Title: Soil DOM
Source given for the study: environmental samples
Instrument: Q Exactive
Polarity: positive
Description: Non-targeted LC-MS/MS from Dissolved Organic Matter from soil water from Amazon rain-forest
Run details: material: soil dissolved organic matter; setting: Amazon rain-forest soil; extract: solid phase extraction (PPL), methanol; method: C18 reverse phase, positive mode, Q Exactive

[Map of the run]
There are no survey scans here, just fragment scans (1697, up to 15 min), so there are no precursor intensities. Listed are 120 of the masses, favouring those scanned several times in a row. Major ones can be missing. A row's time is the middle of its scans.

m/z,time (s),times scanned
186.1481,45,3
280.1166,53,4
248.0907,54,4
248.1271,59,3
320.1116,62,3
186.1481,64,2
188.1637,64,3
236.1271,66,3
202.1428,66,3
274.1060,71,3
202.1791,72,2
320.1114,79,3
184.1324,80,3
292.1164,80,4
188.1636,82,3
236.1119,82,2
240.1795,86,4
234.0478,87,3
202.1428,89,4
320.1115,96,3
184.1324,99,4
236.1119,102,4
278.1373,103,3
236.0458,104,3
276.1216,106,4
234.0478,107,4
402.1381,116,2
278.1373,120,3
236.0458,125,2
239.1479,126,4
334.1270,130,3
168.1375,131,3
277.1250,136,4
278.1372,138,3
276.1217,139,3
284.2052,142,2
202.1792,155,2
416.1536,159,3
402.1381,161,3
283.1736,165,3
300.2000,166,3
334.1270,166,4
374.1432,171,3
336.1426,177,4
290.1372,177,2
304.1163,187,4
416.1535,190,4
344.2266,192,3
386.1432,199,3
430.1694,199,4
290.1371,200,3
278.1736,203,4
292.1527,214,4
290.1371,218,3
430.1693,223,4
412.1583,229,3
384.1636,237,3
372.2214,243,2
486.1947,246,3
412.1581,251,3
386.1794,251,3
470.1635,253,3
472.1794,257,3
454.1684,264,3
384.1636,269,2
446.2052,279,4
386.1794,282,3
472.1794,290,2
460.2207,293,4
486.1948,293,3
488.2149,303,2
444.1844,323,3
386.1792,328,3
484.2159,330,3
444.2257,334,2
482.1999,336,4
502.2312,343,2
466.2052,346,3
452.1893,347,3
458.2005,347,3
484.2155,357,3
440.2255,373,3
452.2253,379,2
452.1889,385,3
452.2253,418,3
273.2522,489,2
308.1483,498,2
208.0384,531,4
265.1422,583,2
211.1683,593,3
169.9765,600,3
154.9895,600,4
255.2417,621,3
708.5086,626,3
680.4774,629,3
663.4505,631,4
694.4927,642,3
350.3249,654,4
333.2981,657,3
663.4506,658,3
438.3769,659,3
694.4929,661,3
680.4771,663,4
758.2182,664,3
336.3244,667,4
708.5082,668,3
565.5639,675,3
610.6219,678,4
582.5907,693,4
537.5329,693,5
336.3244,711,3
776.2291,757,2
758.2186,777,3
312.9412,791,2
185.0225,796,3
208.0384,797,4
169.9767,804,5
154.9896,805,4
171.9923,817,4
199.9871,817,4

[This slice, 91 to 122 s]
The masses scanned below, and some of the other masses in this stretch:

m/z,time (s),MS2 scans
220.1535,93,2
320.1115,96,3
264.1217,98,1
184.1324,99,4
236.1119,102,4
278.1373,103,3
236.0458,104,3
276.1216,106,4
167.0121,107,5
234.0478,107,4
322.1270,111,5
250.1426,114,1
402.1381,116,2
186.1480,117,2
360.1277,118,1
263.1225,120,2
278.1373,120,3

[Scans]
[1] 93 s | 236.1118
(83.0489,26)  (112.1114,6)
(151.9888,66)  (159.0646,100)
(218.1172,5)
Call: [M+NH4]+ of C9H14O6; a weak lead is triacetin, CC(=O)OCC(COC(C)=O)OC(C)=O or something close to it.
Structure candidates for C9H14O6 [M+NH4]+, most likely first: triacetin, CC(=O)OCC(COC(C)=O)OC(C)=O: 0.44 | not listed: 0.56
Peaks: m/z 83.0489 C5H7O+ | m/z 159.0646 C7H11O4+ (C2H7NO2 lost)

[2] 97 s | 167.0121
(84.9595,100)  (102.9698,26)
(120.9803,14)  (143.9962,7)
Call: Likely inorganic or metal-containing ion.

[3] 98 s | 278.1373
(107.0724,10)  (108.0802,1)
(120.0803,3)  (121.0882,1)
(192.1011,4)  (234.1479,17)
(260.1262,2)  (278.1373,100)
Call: Ion formula C15H20NO4+; adduct and structure open.
Peaks: m/z 107.0724 C7H9N+• | m/z 108.0802 C7H10N+ | m/z 120.0803 C8H10N+ | m/z 192.1011 C11H14NO2+ (C4H6O2 lost) | m/z 234.1479 C14H20NO2+ (CO2 lost) | m/z 260.1262 C15H18NO3+ (H2O lost) | m/z 278.1373 C15H20NO4+ (precursor)

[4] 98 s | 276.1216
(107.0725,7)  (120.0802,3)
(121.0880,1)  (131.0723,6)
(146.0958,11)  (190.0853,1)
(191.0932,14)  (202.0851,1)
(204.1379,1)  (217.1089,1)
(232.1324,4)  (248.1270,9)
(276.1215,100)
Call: Ion formula C15H18NO4+; adduct and structure open.
Peaks: m/z 107.0725 C7H9N+• | m/z 120.0802 C8H10N+ | m/z 131.0723 C9H9N+• | m/z 146.0958 C10H12N+ | m/z 190.0853 C11H12NO2+ (C4H6O2 lost) | m/z 191.0932 C11H13NO2+• | m/z 202.0851 C12H12NO2+ (C3H6O2 lost) | m/z 204.1379 C13H18NO+ (C2O3 lost) | m/z 232.1324 C14H18NO2+ (CO2 lost) | m/z 248.1270 C14H18NO3+ (CO lost) | m/z 276.1215 C15H18NO4+ (precursor)

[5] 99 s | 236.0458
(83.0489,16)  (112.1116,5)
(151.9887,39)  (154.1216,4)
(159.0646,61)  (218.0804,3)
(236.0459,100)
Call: Fragments with one fitting formula: 159.0646 C7H11O4+, 83.0489 C5H7O+.

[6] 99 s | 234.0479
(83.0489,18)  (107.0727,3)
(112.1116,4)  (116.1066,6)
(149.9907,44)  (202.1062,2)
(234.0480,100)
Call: Ion C9H17BrNO+, likely [M+H]+ of C9H16BrNO; structure open.
Peaks: m/z 83.0489 C5H7O+ | m/z 112.1116 C7H14N+ | m/z 116.1066 C6H14NO+ | m/z 149.9907 C4H9BrN+ (C5H8O lost) | m/z 234.0480 C9H17BrNO+ (precursor)

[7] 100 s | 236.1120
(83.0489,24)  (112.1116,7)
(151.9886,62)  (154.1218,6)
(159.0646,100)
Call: [M+NH4]+ of C9H14O6; a weak lead is triacetin, CC(=O)OCC(COC(C)=O)OC(C)=O or something close to it.
Structure candidates for C9H14O6 [M+NH4]+, most likely first: triacetin, CC(=O)OCC(COC(C)=O)OC(C)=O: 0.48 | 1,1-diacetyloxypropan-2-yl acetate, CC(=O)OC(C)C(OC(C)=O)OC(C)=O: 0.31 | 3,3-diacetyloxypropyl acetate, CC(=O)OCCC(OC(C)=O)OC(C)=O: 0.04 | not listed: 0.17
Peaks: m/z 83.0489 C5H7O+ | m/z 159.0646 C7H11O4+ (C2H7NO2 lost)

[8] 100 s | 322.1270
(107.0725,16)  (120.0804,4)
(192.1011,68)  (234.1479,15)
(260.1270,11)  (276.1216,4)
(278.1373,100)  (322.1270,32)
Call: Ion formula C16H20NO6+; adduct and structure open.
Peaks: m/z 107.0725 C7H9N+• | m/z 120.0804 C8H10N+ | m/z 192.1011 C11H14NO2+ | m/z 234.1479 C14H20NO2+ (C2O4 lost) | m/z 260.1270 C15H18NO3+ (CH2O3 lost) | m/z 276.1216 C15H18NO4+ (CH2O2 lost) | m/z 278.1373 C15H20NO4+ (CO2 lost) | m/z 322.1270 C16H20NO6+ (precursor)

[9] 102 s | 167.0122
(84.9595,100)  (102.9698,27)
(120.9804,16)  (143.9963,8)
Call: Likely inorganic or metal-containing ion.

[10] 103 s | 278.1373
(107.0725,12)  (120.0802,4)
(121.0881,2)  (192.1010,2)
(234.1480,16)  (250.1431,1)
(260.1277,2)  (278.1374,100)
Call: Ion formula C15H20NO4+; adduct and structure open.
Peaks: m/z 107.0725 C7H9N+• | m/z 120.0802 C8H10N+ | m/z 121.0881 C8H11N+• | m/z 192.1010 C11H14NO2+ (C4H6O2 lost) | m/z 234.1480 C14H20NO2+ (CO2 lost) | m/z 250.1431 C14H20NO3+ (CO lost) | m/z 260.1277 C15H18NO3+ (H2O lost) | m/z 278.1374 C15H20NO4+ (precursor)

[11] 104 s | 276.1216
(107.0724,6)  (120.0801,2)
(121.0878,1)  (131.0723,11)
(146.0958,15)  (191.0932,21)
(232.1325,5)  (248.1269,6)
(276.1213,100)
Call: Ion formula C15H18NO4+; adduct and structure open.
Peaks: m/z 107.0724 C7H9N+• | m/z 120.0801 C8H10N+ | m/z 131.0723 C9H9N+• | m/z 146.0958 C10H12N+ | m/z 191.0932 C11H13NO2+• | m/z 232.1325 C14H18NO2+ (CO2 lost) | m/z 248.1269 C14H18NO3+ (CO lost) | m/z 276.1213 C15H18NO4+ (precursor)

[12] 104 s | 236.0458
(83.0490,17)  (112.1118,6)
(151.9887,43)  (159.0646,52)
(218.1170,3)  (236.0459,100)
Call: Fragments with one fitting formula: 159.0646 C7H11O4+, 83.0490 C5H7O+.

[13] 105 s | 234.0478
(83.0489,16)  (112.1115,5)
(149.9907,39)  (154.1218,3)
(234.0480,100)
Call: Ion C9H17BrNO+, likely [M+H]+ of C9H16BrNO; structure open.
Peaks: m/z 83.0489 C5H7O+ | m/z 112.1115 C7H14N+ | m/z 149.9907 C4H9BrN+ (C5H8O lost) | m/z 154.1218 C9H16NO+ (HBr lost) | m/z 234.0480 C9H17BrNO+ (precursor)

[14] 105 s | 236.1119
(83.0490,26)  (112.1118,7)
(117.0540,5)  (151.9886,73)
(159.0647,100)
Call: [M+NH4]+ of C9H14O6; a weak lead is triacetin, CC(=O)OCC(COC(C)=O)OC(C)=O or something close to it.
Structure candidates for C9H14O6 [M+NH4]+, most likely first: triacetin, CC(=O)OCC(COC(C)=O)OC(C)=O: 0.44 | dimethyl 3-acetyloxypentanedioate, COC(=O)CC(CC(=O)OC)OC(C)=O: 0.03 | not listed: 0.53
Peaks: m/z 83.0490 C5H7O+ | m/z 117.0540 C5H9O3+ | m/z 159.0647 C7H11O4+ (C2H7NO2 lost)

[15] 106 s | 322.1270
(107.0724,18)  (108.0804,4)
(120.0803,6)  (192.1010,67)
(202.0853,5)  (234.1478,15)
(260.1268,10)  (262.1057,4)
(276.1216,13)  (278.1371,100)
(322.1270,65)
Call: Ion formula C16H20NO6+; adduct and structure open.
Peaks: m/z 107.0724 C7H9N+• | m/z 108.0804 C7H10N+ | m/z 120.0803 C8H10N+ | m/z 192.1010 C11H14NO2+ | m/z 202.0853 C12H12NO2+ | m/z 234.1478 C14H20NO2+ (C2O4 lost) | m/z 260.1268 C15H18NO3+ (CH2O3 lost) | m/z 262.1057 C14H16NO4+ (C2H4O2 lost) | m/z 276.1216 C15H18NO4+ (CH2O2 lost) | m/z 278.1371 C15H20NO4+ (CO2 lost) | m/z 322.1270 C16H20NO6+ (precursor)

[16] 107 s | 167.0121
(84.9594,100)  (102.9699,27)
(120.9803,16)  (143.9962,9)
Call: Likely inorganic or metal-containing ion.

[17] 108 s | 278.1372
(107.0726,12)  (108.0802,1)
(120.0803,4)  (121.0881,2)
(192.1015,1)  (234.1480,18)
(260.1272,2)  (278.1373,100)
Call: Ion formula C15H20NO4+; adduct and structure open.
Peaks: m/z 107.0726 C7H9N+• | m/z 108.0802 C7H10N+ | m/z 120.0803 C8H10N+ | m/z 192.1015 C11H14NO2+ (C4H6O2 lost) | m/z 234.1480 C14H20NO2+ (CO2 lost) | m/z 260.1272 C15H18NO3+ (H2O lost) | m/z 278.1373 C15H20NO4+ (precursor)

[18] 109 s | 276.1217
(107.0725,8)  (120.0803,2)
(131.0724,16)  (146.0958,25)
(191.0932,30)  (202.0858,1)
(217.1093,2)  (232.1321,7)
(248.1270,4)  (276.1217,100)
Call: Ion formula C15H18NO4+; adduct and structure open.
Peaks: m/z 107.0725 C7H9N+• | m/z 120.0803 C8H10N+ | m/z 131.0724 C9H9N+• | m/z 146.0958 C10H12N+ | m/z 191.0932 C11H13NO2+• | m/z 202.0858 C12H12NO2+ (C3H6O2 lost) | m/z 232.1321 C14H18NO2+ (CO2 lost) | m/z 248.1270 C14H18NO3+ (CO lost) | m/z 276.1217 C15H18NO4+ (precursor)

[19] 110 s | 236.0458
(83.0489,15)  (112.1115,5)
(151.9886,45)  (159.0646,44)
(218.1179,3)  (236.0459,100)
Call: Fragments with one fitting formula: 159.0646 C7H11O4+, 83.0489 C5H7O+.

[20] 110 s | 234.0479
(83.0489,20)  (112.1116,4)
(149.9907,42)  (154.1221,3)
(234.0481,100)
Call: Ion C9H17BrNO+, likely [M+H]+ of C9H16BrNO; structure open.
Peaks: m/z 83.0489 C5H7O+ | m/z 112.1116 C7H14N+ | m/z 149.9907 C4H9BrN+ (C5H8O lost) | m/z 154.1221 C9H16NO+ (HBr lost) | m/z 234.0481 C9H17BrNO+ (precursor)

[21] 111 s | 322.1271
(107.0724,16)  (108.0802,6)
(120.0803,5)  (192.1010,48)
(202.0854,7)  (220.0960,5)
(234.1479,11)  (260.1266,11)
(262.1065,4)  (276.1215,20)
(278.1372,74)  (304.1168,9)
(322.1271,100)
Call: Ion formula C16H20NO6+; adduct and structure open.
Peaks: m/z 107.0724 C7H9N+• | m/z 108.0802 C7H10N+ | m/z 120.0803 C8H10N+ | m/z 192.1010 C11H14NO2+ | m/z 202.0854 C12H12NO2+ | m/z 220.0960 C12H14NO3+ | m/z 234.1479 C14H20NO2+ (C2O4 lost) | m/z 260.1266 C15H18NO3+ (CH2O3 lost) | m/z 262.1065 C14H16NO4+ (C2H4O2 lost) | m/z 276.1215 C15H18NO4+ (CH2O2 lost) | m/z 278.1372 C15H20NO4+ (CO2 lost) | m/z 304.1168 C16H18NO5+ (H2O lost) | m/z 322.1271 C16H20NO6+ (precursor)

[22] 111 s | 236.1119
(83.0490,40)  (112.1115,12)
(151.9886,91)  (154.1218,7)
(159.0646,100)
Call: [M+NH4]+ of C9H14O6; a weak lead is triacetin, CC(=O)OCC(COC(C)=O)OC(C)=O or something close to it.
Structure candidates for C9H14O6 [M+NH4]+, most likely first: triacetin, CC(=O)OCC(COC(C)=O)OC(C)=O: 0.48 | 1,1-diacetyloxypropan-2-yl acetate, CC(=O)OC(C)C(OC(C)=O)OC(C)=O: 0.31 | 3,3-diacetyloxypropyl acetate, CC(=O)OCCC(OC(C)=O)OC(C)=O: 0.04 | not listed: 0.17
Peaks: m/z 83.0490 C5H7O+ | m/z 159.0646 C7H11O4+ (C2H7NO2 lost)

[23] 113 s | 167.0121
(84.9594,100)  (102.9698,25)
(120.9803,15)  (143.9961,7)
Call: Likely inorganic or metal-containing ion.

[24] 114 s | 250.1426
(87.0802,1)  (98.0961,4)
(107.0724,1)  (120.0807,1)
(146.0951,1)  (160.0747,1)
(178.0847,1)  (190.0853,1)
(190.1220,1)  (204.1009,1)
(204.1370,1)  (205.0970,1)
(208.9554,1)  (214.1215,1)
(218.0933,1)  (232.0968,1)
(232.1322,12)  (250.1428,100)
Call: Ion formula C14H20NO3+; adduct and structure open.
Peaks: m/z 87.0802 C5H11O+ | m/z 98.0961 C6H12N+ | m/z 120.0807 C8H10N+ | m/z 146.0951 C10H12N+ | m/z 160.0747 C10H10NO+ (C4H10O2 lost) | m/z 178.0847 C10H12NO2+ (C4H8O lost) | m/z 190.0853 C11H12NO2+ (C3H8O lost) | m/z 190.1220 C12H16NO+ (C2H4O2 lost) | m/z 204.1009 C12H14NO2+ (C2H6O lost) | m/z 204.1370 C13H18NO+ (CH2O2 lost) | m/z 214.1215 C14H16NO+ (2 H2O lost) | m/z 232.1322 C14H18NO2+ (H2O lost) | m/z 250.1428 C14H20NO3+ (precursor)

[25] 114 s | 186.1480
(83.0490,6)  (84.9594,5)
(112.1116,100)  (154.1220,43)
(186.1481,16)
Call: Ion formula C10H20NO2+; adduct and structure open.
Peaks: m/z 83.0490 C5H7O+ | m/z 112.1116 C7H14N+ (C3H6O2 lost) | m/z 154.1220 C9H16NO+ (CH4O lost) | m/z 186.1481 C10H20NO2+ (precursor)

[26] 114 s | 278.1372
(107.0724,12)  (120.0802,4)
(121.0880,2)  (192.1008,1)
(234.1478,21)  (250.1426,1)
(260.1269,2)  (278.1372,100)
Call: Ion formula C15H20NO4+; adduct and structure open.
Peaks: m/z 107.0724 C7H9N+• | m/z 120.0802 C8H10N+ | m/z 192.1008 C11H14NO2+ (C4H6O2 lost) | m/z 234.1478 C14H20NO2+ (CO2 lost) | m/z 250.1426 C14H20NO3+ (CO lost) | m/z 260.1269 C15H18NO3+ (H2O lost) | m/z 278.1372 C15H20NO4+ (precursor)

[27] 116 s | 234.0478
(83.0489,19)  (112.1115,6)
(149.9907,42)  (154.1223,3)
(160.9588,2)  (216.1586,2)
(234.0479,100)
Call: Ion C9H17BrNO+, likely [M+H]+ of C9H16BrNO; structure open.
Peaks: m/z 83.0489 C5H7O+ | m/z 112.1115 C7H14N+ | m/z 149.9907 C4H9BrN+ (C5H8O lost) | m/z 154.1223 C9H16NO+ (HBr lost) | m/z 160.9588 C5H6BrO+ (C4H11N lost) | m/z 234.0479 C9H17BrNO+ (precursor)

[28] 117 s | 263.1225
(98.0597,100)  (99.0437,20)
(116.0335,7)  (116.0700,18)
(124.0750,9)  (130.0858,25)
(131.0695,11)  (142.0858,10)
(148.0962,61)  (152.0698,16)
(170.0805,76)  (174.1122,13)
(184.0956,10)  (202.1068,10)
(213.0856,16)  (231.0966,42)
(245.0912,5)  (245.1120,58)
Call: Ion C10H19N2O6+, likely [M+H]+ of C10H18N2O6; structure open.
Peaks: m/z 98.0597 C5H8NO+ | m/z 99.0437 C5H7O2+ | m/z 116.0335 C4H6NO3+ | m/z 116.0700 C5H10NO2+ | m/z 124.0750 C7H10NO+ | m/z 130.0858 C6H12NO2+ | m/z 131.0695 C6H11O3+ | m/z 142.0858 C7H12NO2+ | m/z 148.0962 C6H14NO3+ | m/z 152.0698 C8H10NO2+ | m/z 170.0805 C8H12NO3+ (C2H7NO3 lost) | m/z 174.1122 C8H16NO3+ (C2H3NO3 lost) | m/z 184.0956 C9H14NO3+ (CH5NO3 lost) | m/z 202.1068 C9H16NO4+ (CH3NO2 lost) | m/z 213.0856 C9H13N2O4+ | m/z 231.0966 C9H15N2O5+ (CH4O lost) | m/z 245.1120 C10H17N2O5+ (H2O lost)

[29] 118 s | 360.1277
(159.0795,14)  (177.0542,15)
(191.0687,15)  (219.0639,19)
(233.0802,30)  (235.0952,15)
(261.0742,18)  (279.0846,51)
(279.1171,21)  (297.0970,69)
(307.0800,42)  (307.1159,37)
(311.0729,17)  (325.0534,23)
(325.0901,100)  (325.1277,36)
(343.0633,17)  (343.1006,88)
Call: Ion C15H22NO9+, likely [M+NH4]+ of C15H18O9; structure open.
Peaks: m/z 159.0795 C11H11O+ | m/z 177.0542 C10H9O3+ | m/z 191.0687 C11H11O3+ | m/z 219.0639 C12H11O4+ | m/z 233.0802 C13H13O4+ | m/z 235.0952 C13H15O4+ | m/z 261.0742 C14H13O5+ | m/z 279.0846 C14H15O6+ | m/z 307.0800 C15H15O7+ (2 H2O + NH3 lost) | m/z 325.0901 C15H17O8+ (H2O + NH3 lost) | m/z 343.1006 C15H19O9+ (NH3 lost)

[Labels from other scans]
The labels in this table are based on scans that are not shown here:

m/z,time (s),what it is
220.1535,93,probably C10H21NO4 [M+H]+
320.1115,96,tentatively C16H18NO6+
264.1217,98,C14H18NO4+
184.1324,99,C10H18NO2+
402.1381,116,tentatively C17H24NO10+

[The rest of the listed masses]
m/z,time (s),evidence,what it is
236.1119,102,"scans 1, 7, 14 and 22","tentatively triacetin or an isomer, C9H14O6 [M+NH4]+"
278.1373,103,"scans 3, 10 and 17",C15H20NO4+
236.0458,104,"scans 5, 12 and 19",no label
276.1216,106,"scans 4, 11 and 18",C15H18NO4+
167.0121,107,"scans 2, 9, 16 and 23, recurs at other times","probably an inorganic or metal-containing ion (perhaps background, or a peak's tail)"
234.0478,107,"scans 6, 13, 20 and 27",probably C9H16BrNO [M+H]+
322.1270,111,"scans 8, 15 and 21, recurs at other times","C16H20NO6+ (perhaps background, or a peak's tail)"
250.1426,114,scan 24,C14H20NO3+
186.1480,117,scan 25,C10H20NO2+
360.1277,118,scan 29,probably C15H18O9 [M+NH4]+
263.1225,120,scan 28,probably C10H18N2O6 [M+H]+
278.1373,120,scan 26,C15H20NO4+